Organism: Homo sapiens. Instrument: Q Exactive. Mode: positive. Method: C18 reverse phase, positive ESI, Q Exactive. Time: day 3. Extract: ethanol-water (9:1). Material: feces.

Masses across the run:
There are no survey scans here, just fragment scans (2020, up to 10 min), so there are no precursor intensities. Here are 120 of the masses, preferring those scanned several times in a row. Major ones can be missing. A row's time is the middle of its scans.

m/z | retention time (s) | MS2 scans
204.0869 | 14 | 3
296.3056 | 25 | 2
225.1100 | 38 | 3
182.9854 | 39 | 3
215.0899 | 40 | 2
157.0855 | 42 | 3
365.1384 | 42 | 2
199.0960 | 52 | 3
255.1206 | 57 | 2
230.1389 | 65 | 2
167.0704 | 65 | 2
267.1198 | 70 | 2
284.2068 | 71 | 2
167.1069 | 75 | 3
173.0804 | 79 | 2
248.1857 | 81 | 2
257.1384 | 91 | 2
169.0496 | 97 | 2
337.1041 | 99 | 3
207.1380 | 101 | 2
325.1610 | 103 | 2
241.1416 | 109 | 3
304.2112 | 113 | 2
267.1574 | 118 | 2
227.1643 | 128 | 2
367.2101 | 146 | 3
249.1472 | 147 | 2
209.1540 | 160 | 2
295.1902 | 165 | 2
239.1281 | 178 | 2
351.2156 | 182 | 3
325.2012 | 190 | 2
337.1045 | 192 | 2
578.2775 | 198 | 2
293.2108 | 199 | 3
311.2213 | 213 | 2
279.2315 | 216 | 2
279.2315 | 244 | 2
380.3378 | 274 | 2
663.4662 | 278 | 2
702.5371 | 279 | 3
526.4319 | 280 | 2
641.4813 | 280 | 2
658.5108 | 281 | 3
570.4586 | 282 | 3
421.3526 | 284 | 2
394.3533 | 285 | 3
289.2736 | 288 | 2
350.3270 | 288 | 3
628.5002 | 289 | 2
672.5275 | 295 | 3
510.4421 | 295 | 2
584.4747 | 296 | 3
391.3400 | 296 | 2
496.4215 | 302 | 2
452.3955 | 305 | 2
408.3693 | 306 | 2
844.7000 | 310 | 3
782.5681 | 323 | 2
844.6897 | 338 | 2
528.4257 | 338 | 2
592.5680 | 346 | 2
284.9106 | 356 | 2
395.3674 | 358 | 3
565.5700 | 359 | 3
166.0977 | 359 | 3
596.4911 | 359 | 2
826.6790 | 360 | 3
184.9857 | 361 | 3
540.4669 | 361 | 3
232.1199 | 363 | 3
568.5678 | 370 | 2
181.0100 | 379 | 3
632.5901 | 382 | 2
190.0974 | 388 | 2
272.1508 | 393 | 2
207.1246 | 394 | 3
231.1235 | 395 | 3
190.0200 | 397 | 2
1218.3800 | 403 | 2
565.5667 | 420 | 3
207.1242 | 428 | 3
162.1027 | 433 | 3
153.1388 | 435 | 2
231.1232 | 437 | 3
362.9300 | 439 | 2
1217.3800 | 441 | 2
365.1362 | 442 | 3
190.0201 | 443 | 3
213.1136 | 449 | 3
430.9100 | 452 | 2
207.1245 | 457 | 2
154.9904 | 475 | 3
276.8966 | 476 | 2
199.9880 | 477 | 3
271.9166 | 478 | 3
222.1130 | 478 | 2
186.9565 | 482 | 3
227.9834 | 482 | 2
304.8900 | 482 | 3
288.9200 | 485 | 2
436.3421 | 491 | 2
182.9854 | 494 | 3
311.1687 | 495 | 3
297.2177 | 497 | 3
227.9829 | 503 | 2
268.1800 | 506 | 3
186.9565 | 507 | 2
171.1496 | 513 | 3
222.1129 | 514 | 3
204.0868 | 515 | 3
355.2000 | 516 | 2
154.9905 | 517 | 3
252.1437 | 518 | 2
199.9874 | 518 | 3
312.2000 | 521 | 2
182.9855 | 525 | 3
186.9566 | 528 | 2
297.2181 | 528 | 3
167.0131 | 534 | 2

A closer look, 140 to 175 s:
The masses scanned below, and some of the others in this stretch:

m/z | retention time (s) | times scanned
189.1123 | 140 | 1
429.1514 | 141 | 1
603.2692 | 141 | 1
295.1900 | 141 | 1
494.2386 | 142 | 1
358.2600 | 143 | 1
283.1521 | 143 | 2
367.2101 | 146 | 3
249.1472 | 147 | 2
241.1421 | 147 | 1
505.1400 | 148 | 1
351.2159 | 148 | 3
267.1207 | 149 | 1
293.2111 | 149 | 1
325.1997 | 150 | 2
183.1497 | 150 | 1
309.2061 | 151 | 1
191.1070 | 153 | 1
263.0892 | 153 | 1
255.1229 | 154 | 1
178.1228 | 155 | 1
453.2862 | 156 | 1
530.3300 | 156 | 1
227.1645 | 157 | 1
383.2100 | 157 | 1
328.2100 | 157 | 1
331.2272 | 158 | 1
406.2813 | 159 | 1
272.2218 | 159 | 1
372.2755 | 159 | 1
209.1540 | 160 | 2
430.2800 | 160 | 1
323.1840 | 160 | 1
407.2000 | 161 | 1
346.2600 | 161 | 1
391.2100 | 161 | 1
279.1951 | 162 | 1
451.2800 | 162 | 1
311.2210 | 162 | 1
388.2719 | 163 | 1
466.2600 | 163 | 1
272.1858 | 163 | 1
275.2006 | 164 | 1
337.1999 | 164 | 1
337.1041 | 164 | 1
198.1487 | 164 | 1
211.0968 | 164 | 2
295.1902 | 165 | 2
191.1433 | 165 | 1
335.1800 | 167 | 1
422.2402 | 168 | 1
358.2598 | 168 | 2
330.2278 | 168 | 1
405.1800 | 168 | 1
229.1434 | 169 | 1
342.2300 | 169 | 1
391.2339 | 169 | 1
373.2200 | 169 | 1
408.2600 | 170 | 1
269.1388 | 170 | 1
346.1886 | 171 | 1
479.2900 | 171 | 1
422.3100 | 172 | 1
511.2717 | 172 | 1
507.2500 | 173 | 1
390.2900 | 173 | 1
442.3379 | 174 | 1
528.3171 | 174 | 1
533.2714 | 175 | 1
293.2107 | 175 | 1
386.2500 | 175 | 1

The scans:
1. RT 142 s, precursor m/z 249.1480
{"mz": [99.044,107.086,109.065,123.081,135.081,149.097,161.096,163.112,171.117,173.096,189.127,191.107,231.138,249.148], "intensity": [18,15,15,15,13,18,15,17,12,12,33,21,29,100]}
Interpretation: The ion is C15H21O3+. (p = 1.00).
Assigned peaks: 99.044 C5H7O2+; 107.086 C8H11+; 109.065 C7H9O+; 123.081 C8H11O+; 135.081 C9H11O+; 149.097 C10H13O+; 161.096 C11H13O+ (loss of C4H8O2); 163.112 C11H15O+ (loss of C4H6O2); 171.117 C13H15+ (loss of C2H6O3); 173.096 C12H13O+ (loss of C3H8O2); 189.127 C13H17O+ (loss of C2H4O2); 191.107 C12H15O2+ (loss of C3H6O); 231.138 C15H19O2+ (loss of H2O); 249.148 C15H21O3+ (precursor)

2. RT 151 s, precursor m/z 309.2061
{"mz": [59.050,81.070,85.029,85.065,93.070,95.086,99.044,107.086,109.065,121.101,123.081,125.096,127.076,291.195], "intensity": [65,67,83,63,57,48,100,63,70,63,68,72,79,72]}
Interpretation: The ion is C18H29O4+. (p = 1.00).
Assigned peaks: 59.050 C3H7O+; 81.070 C6H9+; 85.029 C4H5O2+; 85.065 C5H9O+; 93.070 C7H9+; 95.086 C7H11+; 99.044 C5H7O2+; 107.086 C8H11+; 109.065 C7H9O+; 121.101 C9H13+; 123.081 C8H11O+; 125.096 C8H13O+; 127.076 C7H11O2+; 291.195 C18H27O3+ (loss of H2O)

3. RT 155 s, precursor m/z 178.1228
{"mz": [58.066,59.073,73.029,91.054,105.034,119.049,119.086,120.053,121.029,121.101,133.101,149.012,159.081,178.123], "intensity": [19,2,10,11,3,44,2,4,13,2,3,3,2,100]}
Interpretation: The ion is C11H16NO+. (p = 1.00).
Chance of each structure for C11H16NO [M]+: trimethyl(phenacyl)azanium, C[N+](C)(C)CC(=O)c1ccccc1 0.22; (2-formylphenyl)methyl-trimethylazanium, C[N+](C)(C)Cc1ccccc1C=O 0.06; (3-formylphenyl)methyl-trimethylazanium, C[N+](C)(C)Cc1cccc(C=O)c1 0.05; other 0.67
Assigned peaks: 58.066 C3H8N+; 91.054 C7H7+ (loss of C4H9NO); 105.034 C7H5O+ (loss of C4H11N); 119.049 C8H7O+ (loss of C3H9N); 119.086 C9H11+ (loss of C2H5NO); 121.101 C9H13+ (loss of C2H3NO); 133.101 C10H13+ (loss of CH3NO); 178.123 C11H16NO+ (precursor)

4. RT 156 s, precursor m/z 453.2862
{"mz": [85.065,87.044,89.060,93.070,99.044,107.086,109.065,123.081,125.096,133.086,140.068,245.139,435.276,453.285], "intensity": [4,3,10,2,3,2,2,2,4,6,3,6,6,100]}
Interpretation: Best ion formula, uncertain: C25H41O7+. This scan alone may not settle the call. (p = 0.78).
Assigned peaks: 85.065 C5H9O+; 87.044 C4H7O2+; 93.070 C7H9+; 99.044 C5H7O2+; 107.086 C8H11+; 109.065 C7H9O+; 123.081 C8H11O+; 125.096 C8H13O+; 245.139 C12H21O5+; 435.276 C25H39O6+ (loss of H2O); 453.285 C25H41O7+ (precursor)

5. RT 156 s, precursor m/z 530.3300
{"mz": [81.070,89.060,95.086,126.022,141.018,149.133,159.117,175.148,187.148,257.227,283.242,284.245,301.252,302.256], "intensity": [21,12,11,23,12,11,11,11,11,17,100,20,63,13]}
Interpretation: C27H48NO9+; most likely C27H44O9 as [M+NH4]+. No structure assigned. (p = 0.84).
Assigned peaks: 81.070 C6H9+; 89.060 C4H9O2+; 95.086 C7H11+; 141.018 C6H5O4+; 149.133 C11H17+; 159.117 C12H15+; 175.148 C13H19+; 187.148 C14H19+; 257.227 C19H29+; 283.242 C21H31+; 301.252 C21H33O+

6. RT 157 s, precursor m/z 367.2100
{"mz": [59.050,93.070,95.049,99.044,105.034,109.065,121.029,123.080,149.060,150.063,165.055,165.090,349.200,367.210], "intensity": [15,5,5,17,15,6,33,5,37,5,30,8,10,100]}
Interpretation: C20H31O6+; most likely C20H30O6 as [M+H]+. No structure assigned. (p = 0.80).
Assigned peaks: 59.050 C3H7O+; 93.070 C7H9+; 95.049 C6H7O+; 99.044 C5H7O2+; 105.034 C7H5O+; 109.065 C7H9O+; 121.029 C7H5O2+; 123.080 C8H11O+; 149.060 C9H9O2+; 165.055 C9H9O3+; 165.090 C10H13O2+; 349.200 C20H29O5+ (loss of H2O); 367.210 C20H31O6+ (precursor)

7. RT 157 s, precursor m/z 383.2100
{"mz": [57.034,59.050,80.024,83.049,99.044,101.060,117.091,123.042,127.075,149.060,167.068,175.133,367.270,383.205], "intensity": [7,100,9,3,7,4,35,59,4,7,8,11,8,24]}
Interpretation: Small ions: 80.024 C3H2N3+, 59.050 C3H7O+, 57.034 C3H5O+. No formula scored well. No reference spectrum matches.

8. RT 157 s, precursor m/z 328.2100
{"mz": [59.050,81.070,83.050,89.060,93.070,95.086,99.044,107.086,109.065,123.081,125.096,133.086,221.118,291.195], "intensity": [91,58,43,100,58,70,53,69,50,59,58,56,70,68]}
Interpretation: Best ion formula, uncertain: C17H30NO5+. This scan alone may not settle the call. (p = 0.72).
Assigned peaks: 59.050 C3H7O+; 81.070 C6H9+; 83.050 C5H7O+; 93.070 C7H9+; 95.086 C7H11+; 99.044 C5H7O2+; 107.086 C8H11+; 109.065 C7H9O+; 123.081 C8H11O+; 125.096 C8H13O+

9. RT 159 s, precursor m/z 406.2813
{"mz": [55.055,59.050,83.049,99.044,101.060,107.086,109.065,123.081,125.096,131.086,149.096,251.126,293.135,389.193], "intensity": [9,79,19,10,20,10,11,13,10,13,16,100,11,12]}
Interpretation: C20H40NO7+; most likely C20H36O7 as [M+NH4]+. No structure assigned. This scan alone may not settle the call. (p = 0.74).
Assigned peaks: 55.055 C4H7+; 59.050 C3H7O+; 83.049 C5H7O+; 99.044 C5H7O2+; 101.060 C5H9O2+; 107.086 C8H11+; 109.065 C7H9O+; 123.081 C8H11O+; 125.096 C8H13O+; 131.086 C10H11+; 149.096 C10H13O+

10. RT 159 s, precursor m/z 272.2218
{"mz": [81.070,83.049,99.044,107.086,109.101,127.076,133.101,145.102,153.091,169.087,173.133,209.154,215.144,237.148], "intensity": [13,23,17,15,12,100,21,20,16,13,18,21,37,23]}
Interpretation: C15H30NO3+; most likely C15H26O3 as [M+NH4]+. No structure assigned. (p = 0.81).
Assigned peaks: 81.070 C6H9+; 83.049 C5H7O+; 99.044 C5H7O2+; 107.086 C8H11+; 109.101 C8H13+; 127.076 C7H11O2+; 133.101 C10H13+; 145.102 C11H13+; 173.133 C13H17+; 209.154 C13H21O2+

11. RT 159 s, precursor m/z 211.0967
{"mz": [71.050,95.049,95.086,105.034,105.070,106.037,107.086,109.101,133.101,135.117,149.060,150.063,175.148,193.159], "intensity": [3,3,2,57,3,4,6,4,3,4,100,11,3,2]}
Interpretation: Tentatively 2-(2-Hydroxyethoxy)ethyl benzoate, O=C(OCCOCCO)c1ccccc1 or a related isomer (C11H14O4, [M+H]+). (p = 0.52). Likely class: Benzene and substituted derivatives.
Chance of each structure for C11H14O4 [M+H]+: 2-(2-Hydroxyethoxy)ethyl benzoate, O=C(OCCOCCO)c1ccccc1 0.44; other 0.56
Assigned peaks: 105.034 C7H5O+; 107.086 C8H11+; 149.060 C9H9O2+ (loss of C2H6O2)

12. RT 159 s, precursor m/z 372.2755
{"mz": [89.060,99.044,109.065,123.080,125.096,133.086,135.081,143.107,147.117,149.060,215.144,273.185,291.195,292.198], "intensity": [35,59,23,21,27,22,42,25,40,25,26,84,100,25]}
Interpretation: C20H38NO5+; most likely C20H34O5 as [M+NH4]+. No structure assigned. This scan alone may not settle the call. (p = 0.78).
Assigned peaks: 99.044 C5H7O2+; 109.065 C7H9O+; 123.080 C8H11O+; 125.096 C8H13O+; 135.081 C9H11O+; 143.107 C8H15O2+; 147.117 C11H15+; 149.060 C9H9O2+; 273.185 C18H25O2+; 291.195 C18H27O3+

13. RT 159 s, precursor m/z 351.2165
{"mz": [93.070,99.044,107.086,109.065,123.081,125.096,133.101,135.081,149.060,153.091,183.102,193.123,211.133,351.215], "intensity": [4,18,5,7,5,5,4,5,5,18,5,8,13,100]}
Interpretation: Level 4: C20H31O5+.
Assigned peaks: 93.070 C7H9+; 99.044 C5H7O2+; 107.086 C8H11+; 109.065 C7H9O+; 123.081 C8H11O+; 125.096 C8H13O+; 133.101 C10H13+; 135.081 C9H11O+; 149.060 C9H9O2+; 153.091 C9H13O2+; 183.102 C10H15O3+; 193.123 C12H17O2+; 211.133 C12H19O3+; 351.215 C20H31O5+ (precursor)

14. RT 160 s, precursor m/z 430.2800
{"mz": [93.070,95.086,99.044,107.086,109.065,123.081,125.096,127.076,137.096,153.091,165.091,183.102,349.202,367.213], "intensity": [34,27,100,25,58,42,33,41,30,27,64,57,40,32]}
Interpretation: C22H40NO7+; most likely C22H36O7 as [M+NH4]+. No structure assigned. This scan alone may not settle the call. (p = 0.84).
Assigned peaks: 93.070 C7H9+; 95.086 C7H11+; 99.044 C5H7O2+; 107.086 C8H11+; 109.065 C7H9O+; 123.081 C8H11O+; 125.096 C8H13O+; 127.076 C7H11O2+; 137.096 C9H13O+; 153.091 C9H13O2+; 165.091 C10H13O2+; 183.102 C10H15O3+; 349.202 C20H29O5+; 367.213 C20H31O6+

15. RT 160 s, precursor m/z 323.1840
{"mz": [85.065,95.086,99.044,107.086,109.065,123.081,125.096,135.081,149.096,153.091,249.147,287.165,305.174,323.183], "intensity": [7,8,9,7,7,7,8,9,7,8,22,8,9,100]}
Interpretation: Precursor loses H2O to 305.174. Small ions: 135.081 C9H11O+, 125.096 C8H13O+, 123.081 C8H11O+, 107.086 C8H11+, 99.044 C5H7O2+, 95.086 C7H11+, 85.065 C5H9O+. No formula scored well. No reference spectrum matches.

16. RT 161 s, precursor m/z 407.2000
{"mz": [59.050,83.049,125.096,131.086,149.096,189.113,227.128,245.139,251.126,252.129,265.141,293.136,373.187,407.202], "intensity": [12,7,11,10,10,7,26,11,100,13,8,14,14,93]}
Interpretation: Small ions: 149.096 C10H13O+, 131.086 C10H11+, 83.049 C5H7O+. No formula scored well. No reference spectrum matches.

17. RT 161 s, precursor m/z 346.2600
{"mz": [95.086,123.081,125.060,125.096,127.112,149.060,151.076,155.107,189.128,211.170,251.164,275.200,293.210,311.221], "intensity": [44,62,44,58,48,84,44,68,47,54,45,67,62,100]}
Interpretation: Best ion formula, uncertain: C18H36NO5+. This scan alone may not settle the call. (p = 0.78).
Assigned peaks: 95.086 C7H11+; 123.081 C8H11O+; 125.060 C7H9O2+; 125.096 C8H13O+; 127.112 C8H15O+; 149.060 C9H9O2+; 151.076 C9H11O2+; 155.107 C9H15O2+; 189.128 C13H17O+; 211.170 C13H23O2+; 251.164 C15H23O3+; 275.200 C18H27O2+; 293.210 C18H29O3+ (loss of 2 H2O + NH3); 311.221 C18H31O4+ (loss of H2O + NH3)

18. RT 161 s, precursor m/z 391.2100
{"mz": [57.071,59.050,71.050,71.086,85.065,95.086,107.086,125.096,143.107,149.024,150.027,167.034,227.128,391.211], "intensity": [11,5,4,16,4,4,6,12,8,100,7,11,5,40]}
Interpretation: Best ion formula, uncertain: C20H32NaO6+. (p = 0.67).
Assigned peaks: 57.071 C4H9+; 59.050 C3H7O+; 71.050 C4H7O+; 71.086 C5H11+; 85.065 C5H9O+; 95.086 C7H11+; 107.086 C8H11+; 125.096 C8H13O+; 143.107 C8H15O2+; 149.024 C8H5O3+; 167.034 C8H7O4+; 227.128 C12H19O4+; 391.211 C20H32NaO6+ (precursor)

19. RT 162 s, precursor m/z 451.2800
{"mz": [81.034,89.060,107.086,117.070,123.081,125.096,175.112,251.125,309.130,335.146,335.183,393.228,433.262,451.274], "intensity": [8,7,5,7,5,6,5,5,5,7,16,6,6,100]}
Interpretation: Small ions: 123.081 C8H11O+, 117.070 C9H9+, 107.086 C8H11+, 89.060 C4H9O2+, 81.034 C5H5O+. Possible markers: 89.060 (polyethylene glycol unit). No formula scored well. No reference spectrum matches.

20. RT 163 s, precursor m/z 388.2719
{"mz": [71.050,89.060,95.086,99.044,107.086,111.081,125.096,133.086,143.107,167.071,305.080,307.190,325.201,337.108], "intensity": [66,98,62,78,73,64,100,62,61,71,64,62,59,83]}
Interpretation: Best ion formula, uncertain: C20H38NO6+. (p = 0.59).
Assigned peaks: 71.050 C4H7O+; 89.060 C4H9O2+; 95.086 C7H11+; 99.044 C5H7O2+; 107.086 C8H11+; 111.081 C7H11O+; 125.096 C8H13O+; 133.086 C6H13O3+; 143.107 C8H15O2+; 167.071 C9H11O3+; 307.190 C18H27O4+; 325.201 C18H29O5+

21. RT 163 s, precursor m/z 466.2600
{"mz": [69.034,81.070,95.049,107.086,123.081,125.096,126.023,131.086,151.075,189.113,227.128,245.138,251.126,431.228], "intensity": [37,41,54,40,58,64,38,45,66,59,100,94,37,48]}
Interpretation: Small ions: 131.086 C10H11+, 107.086 C8H11+, 81.070 C6H9+, 69.034 C4H5O+. Ranked ion formulas (unconfirmed): C25H40NO5S+, score 0.33. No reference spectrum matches.

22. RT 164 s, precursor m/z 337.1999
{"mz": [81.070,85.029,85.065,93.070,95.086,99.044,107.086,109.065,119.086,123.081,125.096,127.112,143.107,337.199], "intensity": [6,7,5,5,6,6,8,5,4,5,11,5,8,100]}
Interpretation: Ranked ion formulas (unconfirmed): C19H29O5+, score 0.90. If C19H29O5+: assigned product ions: 143.107 C8H15O2+, 127.112 C8H15O+, 125.096 C8H13O+, 123.081 C8H11O+, 119.086 C9H11+, 109.065 C7H9O+, 107.086 C8H11+, 99.044 C5H7O2+, 95.086 C7H11+, 93.070 C7H9+, 85.065 C5H9O+, 85.029 C4H5O2+, 81.070 C6H9+. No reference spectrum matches.

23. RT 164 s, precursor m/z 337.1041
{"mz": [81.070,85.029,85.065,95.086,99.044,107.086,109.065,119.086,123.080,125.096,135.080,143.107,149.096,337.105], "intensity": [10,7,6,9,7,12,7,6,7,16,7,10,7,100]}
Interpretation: C18H18NaO5+; most likely C18H18O5 as [M+Na]+. No structure assigned. This scan alone may not settle the call. (p = 0.72).
Assigned peaks: 81.070 C6H9+; 85.029 C4H5O2+; 85.065 C5H9O+; 95.086 C7H11+; 99.044 C5H7O2+; 107.086 C8H11+; 109.065 C7H9O+; 119.086 C9H11+; 123.080 C8H11O+; 125.096 C8H13O+; 135.080 C9H11O+; 149.096 C10H13O+; 337.105 C18H18NaO5+ (precursor)

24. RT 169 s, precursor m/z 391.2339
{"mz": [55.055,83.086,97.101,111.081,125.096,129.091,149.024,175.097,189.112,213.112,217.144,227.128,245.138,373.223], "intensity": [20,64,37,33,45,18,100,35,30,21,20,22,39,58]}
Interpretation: Best ion formula, uncertain: C19H35O8+.
Assigned peaks: 55.055 C4H7+; 83.086 C6H11+; 97.101 C7H13+; 111.081 C7H11O+; 125.096 C8H13O+; 129.091 C7H13O2+; 149.024 C8H5O3+; 175.097 C8H15O4+; 189.112 C9H17O4+; 213.112 C11H17O4+; 217.144 C11H21O4+; 227.128 C12H19O4+; 245.138 C12H21O5+; 373.223 C19H33O7+ (loss of H2O)

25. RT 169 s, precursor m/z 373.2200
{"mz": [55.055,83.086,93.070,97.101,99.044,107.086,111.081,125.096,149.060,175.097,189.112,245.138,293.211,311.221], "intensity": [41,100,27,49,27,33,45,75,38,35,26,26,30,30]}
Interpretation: C19H33O7+; most likely C19H32O7 as [M+H]+. No structure assigned. (p = 0.71).
Assigned peaks: 55.055 C4H7+; 83.086 C6H11+; 93.070 C7H9+; 97.101 C7H13+; 99.044 C5H7O2+; 107.086 C8H11+; 111.081 C7H11O+; 125.096 C8H13O+; 149.060 C9H9O2+; 175.097 C8H15O4+; 189.112 C9H17O4+; 245.138 C12H21O5+; 293.211 C18H29O3+ (loss of CH4O4); 311.221 C18H31O4+ (loss of CH2O3)

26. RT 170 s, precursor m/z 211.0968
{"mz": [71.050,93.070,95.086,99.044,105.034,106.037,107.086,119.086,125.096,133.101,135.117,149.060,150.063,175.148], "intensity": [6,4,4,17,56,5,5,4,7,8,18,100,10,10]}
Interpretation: C11H15O4+; most likely C11H14O4 as [M+H]+. No structure assigned. (p = 0.97).
Chance of each structure for C11H14O4 [M+H]+: 2-(2-Hydroxyethoxy)ethyl benzoate, O=C(OCCOCCO)c1ccccc1 0.37; other 0.63
Assigned peaks: 71.050 C4H7O+; 93.070 C7H9+; 95.086 C7H11+; 99.044 C5H7O2+; 105.034 C7H5O+; 107.086 C8H11+; 119.086 C9H11+ (loss of C2H4O4); 125.096 C8H13O+ (loss of C3H2O3); 133.101 C10H13+ (loss of CH2O4); 149.060 C9H9O2+ (loss of C2H6O2)

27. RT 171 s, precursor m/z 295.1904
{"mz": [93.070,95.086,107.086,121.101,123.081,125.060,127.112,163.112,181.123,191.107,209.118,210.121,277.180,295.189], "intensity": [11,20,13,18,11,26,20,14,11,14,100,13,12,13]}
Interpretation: The ion is C17H27O4+. (p = 1.00).
Assigned peaks: 93.070 C7H9+; 95.086 C7H11+; 107.086 C8H11+; 121.101 C9H13+; 123.081 C8H11O+; 125.060 C7H9O2+; 127.112 C8H15O+; 163.112 C11H15O+; 181.123 C11H17O2+; 191.107 C12H15O2+; 209.118 C12H17O3+ (loss of C5H10O); 277.180 C17H25O3+ (loss of H2O); 295.189 C17H27O4+ (precursor)

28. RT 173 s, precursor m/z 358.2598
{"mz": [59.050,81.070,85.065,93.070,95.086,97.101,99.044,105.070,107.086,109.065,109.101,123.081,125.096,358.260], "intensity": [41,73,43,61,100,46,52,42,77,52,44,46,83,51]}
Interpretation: C19H36NO5+; most likely C19H32O5 as [M+NH4]+. No structure assigned. (p = 0.86).
Assigned peaks: 59.050 C3H7O+; 81.070 C6H9+; 85.065 C5H9O+; 93.070 C7H9+; 95.086 C7H11+; 97.101 C7H13+; 99.044 C5H7O2+; 105.070 C8H9+; 107.086 C8H11+; 109.065 C7H9O+; 109.101 C8H13+; 123.081 C8H11O+; 125.096 C8H13O+; 358.260 C19H36NO5+ (precursor)

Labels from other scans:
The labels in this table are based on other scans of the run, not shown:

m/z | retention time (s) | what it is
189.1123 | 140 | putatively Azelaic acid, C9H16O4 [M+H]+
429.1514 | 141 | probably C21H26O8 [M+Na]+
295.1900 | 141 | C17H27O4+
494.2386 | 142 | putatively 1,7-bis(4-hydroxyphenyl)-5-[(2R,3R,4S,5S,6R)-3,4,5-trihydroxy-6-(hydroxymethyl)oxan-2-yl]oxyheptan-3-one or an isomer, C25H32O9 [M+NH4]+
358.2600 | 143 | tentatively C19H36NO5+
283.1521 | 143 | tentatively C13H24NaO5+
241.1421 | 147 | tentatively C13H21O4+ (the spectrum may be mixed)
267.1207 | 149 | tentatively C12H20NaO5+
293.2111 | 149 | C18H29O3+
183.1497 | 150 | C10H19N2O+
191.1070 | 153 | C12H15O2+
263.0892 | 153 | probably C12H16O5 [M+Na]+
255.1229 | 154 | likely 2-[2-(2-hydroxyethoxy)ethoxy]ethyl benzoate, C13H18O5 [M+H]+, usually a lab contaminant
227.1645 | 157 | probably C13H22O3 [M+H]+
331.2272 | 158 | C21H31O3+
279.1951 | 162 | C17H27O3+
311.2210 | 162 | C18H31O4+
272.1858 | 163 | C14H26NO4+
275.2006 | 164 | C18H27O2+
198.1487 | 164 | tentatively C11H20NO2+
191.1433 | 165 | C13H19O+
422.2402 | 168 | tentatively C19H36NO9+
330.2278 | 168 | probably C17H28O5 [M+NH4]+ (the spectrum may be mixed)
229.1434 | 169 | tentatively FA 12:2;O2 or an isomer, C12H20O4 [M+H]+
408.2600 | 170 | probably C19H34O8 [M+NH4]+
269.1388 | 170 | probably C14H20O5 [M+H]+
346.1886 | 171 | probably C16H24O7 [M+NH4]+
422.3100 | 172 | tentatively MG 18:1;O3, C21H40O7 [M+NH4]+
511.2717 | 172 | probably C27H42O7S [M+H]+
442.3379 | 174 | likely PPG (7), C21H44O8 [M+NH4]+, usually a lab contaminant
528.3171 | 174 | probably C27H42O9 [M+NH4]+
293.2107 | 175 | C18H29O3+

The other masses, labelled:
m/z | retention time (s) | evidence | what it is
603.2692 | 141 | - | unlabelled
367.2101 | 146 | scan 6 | probably C20H30O6 [M+H]+
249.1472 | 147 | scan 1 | C15H21O3+
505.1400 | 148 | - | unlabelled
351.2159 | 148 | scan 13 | C20H31O5+
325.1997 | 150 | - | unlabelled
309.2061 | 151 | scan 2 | C18H29O4+
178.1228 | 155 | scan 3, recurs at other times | C11H16NO+ (perhaps background, or a peak's tail)
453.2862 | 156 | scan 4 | tentatively C25H41O7+
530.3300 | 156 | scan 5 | probably C27H44O9 [M+NH4]+
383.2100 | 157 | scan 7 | unlabelled
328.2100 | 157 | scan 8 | tentatively C17H30NO5+
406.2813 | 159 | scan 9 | probably C20H36O7 [M+NH4]+
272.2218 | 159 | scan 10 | probably C15H26O3 [M+NH4]+
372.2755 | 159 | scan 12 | probably C20H34O5 [M+NH4]+
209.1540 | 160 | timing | probably [M+H-H2O]+ of the molecule that gives 227.1645 (C13H22O3)
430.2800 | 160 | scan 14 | probably C22H36O7 [M+NH4]+
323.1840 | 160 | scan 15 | unlabelled
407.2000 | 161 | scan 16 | unlabelled
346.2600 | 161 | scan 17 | tentatively C18H36NO5+
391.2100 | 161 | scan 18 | tentatively C20H32NaO6+
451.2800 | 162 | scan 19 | unlabelled
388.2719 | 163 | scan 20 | tentatively C20H38NO6+
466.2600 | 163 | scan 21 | unlabelled
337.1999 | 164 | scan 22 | unlabelled
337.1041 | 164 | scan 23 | probably C18H18O5 [M+Na]+
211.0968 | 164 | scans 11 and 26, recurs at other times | tentatively 2-(2-Hydroxyethoxy)ethyl benzoate or an isomer, C11H14O4 [M+H]+, usually a lab contaminant (perhaps background, or a peak's tail)
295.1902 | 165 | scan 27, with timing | probably [M+H-H2O]+ of the molecule that gives 330.2278 (C17H28O5)
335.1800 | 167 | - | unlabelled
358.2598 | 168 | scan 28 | probably C19H32O5 [M+NH4]+
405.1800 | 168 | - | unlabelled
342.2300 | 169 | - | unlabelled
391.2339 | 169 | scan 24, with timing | probably [M+H]+ of the molecule that gives 408.2600 (C19H34O8)
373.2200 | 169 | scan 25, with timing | probably [M+H-H2O]+ of the molecule that gives 408.2600 (C19H34O8)
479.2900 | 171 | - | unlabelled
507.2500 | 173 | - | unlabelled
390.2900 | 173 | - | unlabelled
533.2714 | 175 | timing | probably [M+Na]+ of the molecule that gives 528.3171 (C27H42O9)
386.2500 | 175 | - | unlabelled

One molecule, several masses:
- At 157 s, 2 masses probably come from one molecule, C13H22O3: 227.1645 [M+H]+ and 209.1540 [M+H-H2O]+.
- At 168 s, 2 masses probably come from one molecule, C17H28O5: 330.2278 [M+NH4]+ and 295.1902 [M+H-H2O]+.
- At 170 s, 3 masses probably come from one molecule, C19H34O8: 408.2600 [M+NH4]+, 391.2339 [M+H]+ and 373.2200 [M+H-H2O]+.
- At 174 s, 2 masses probably come from one molecule, C27H42O9: 528.3171 [M+NH4]+ and 533.2714 [M+Na]+.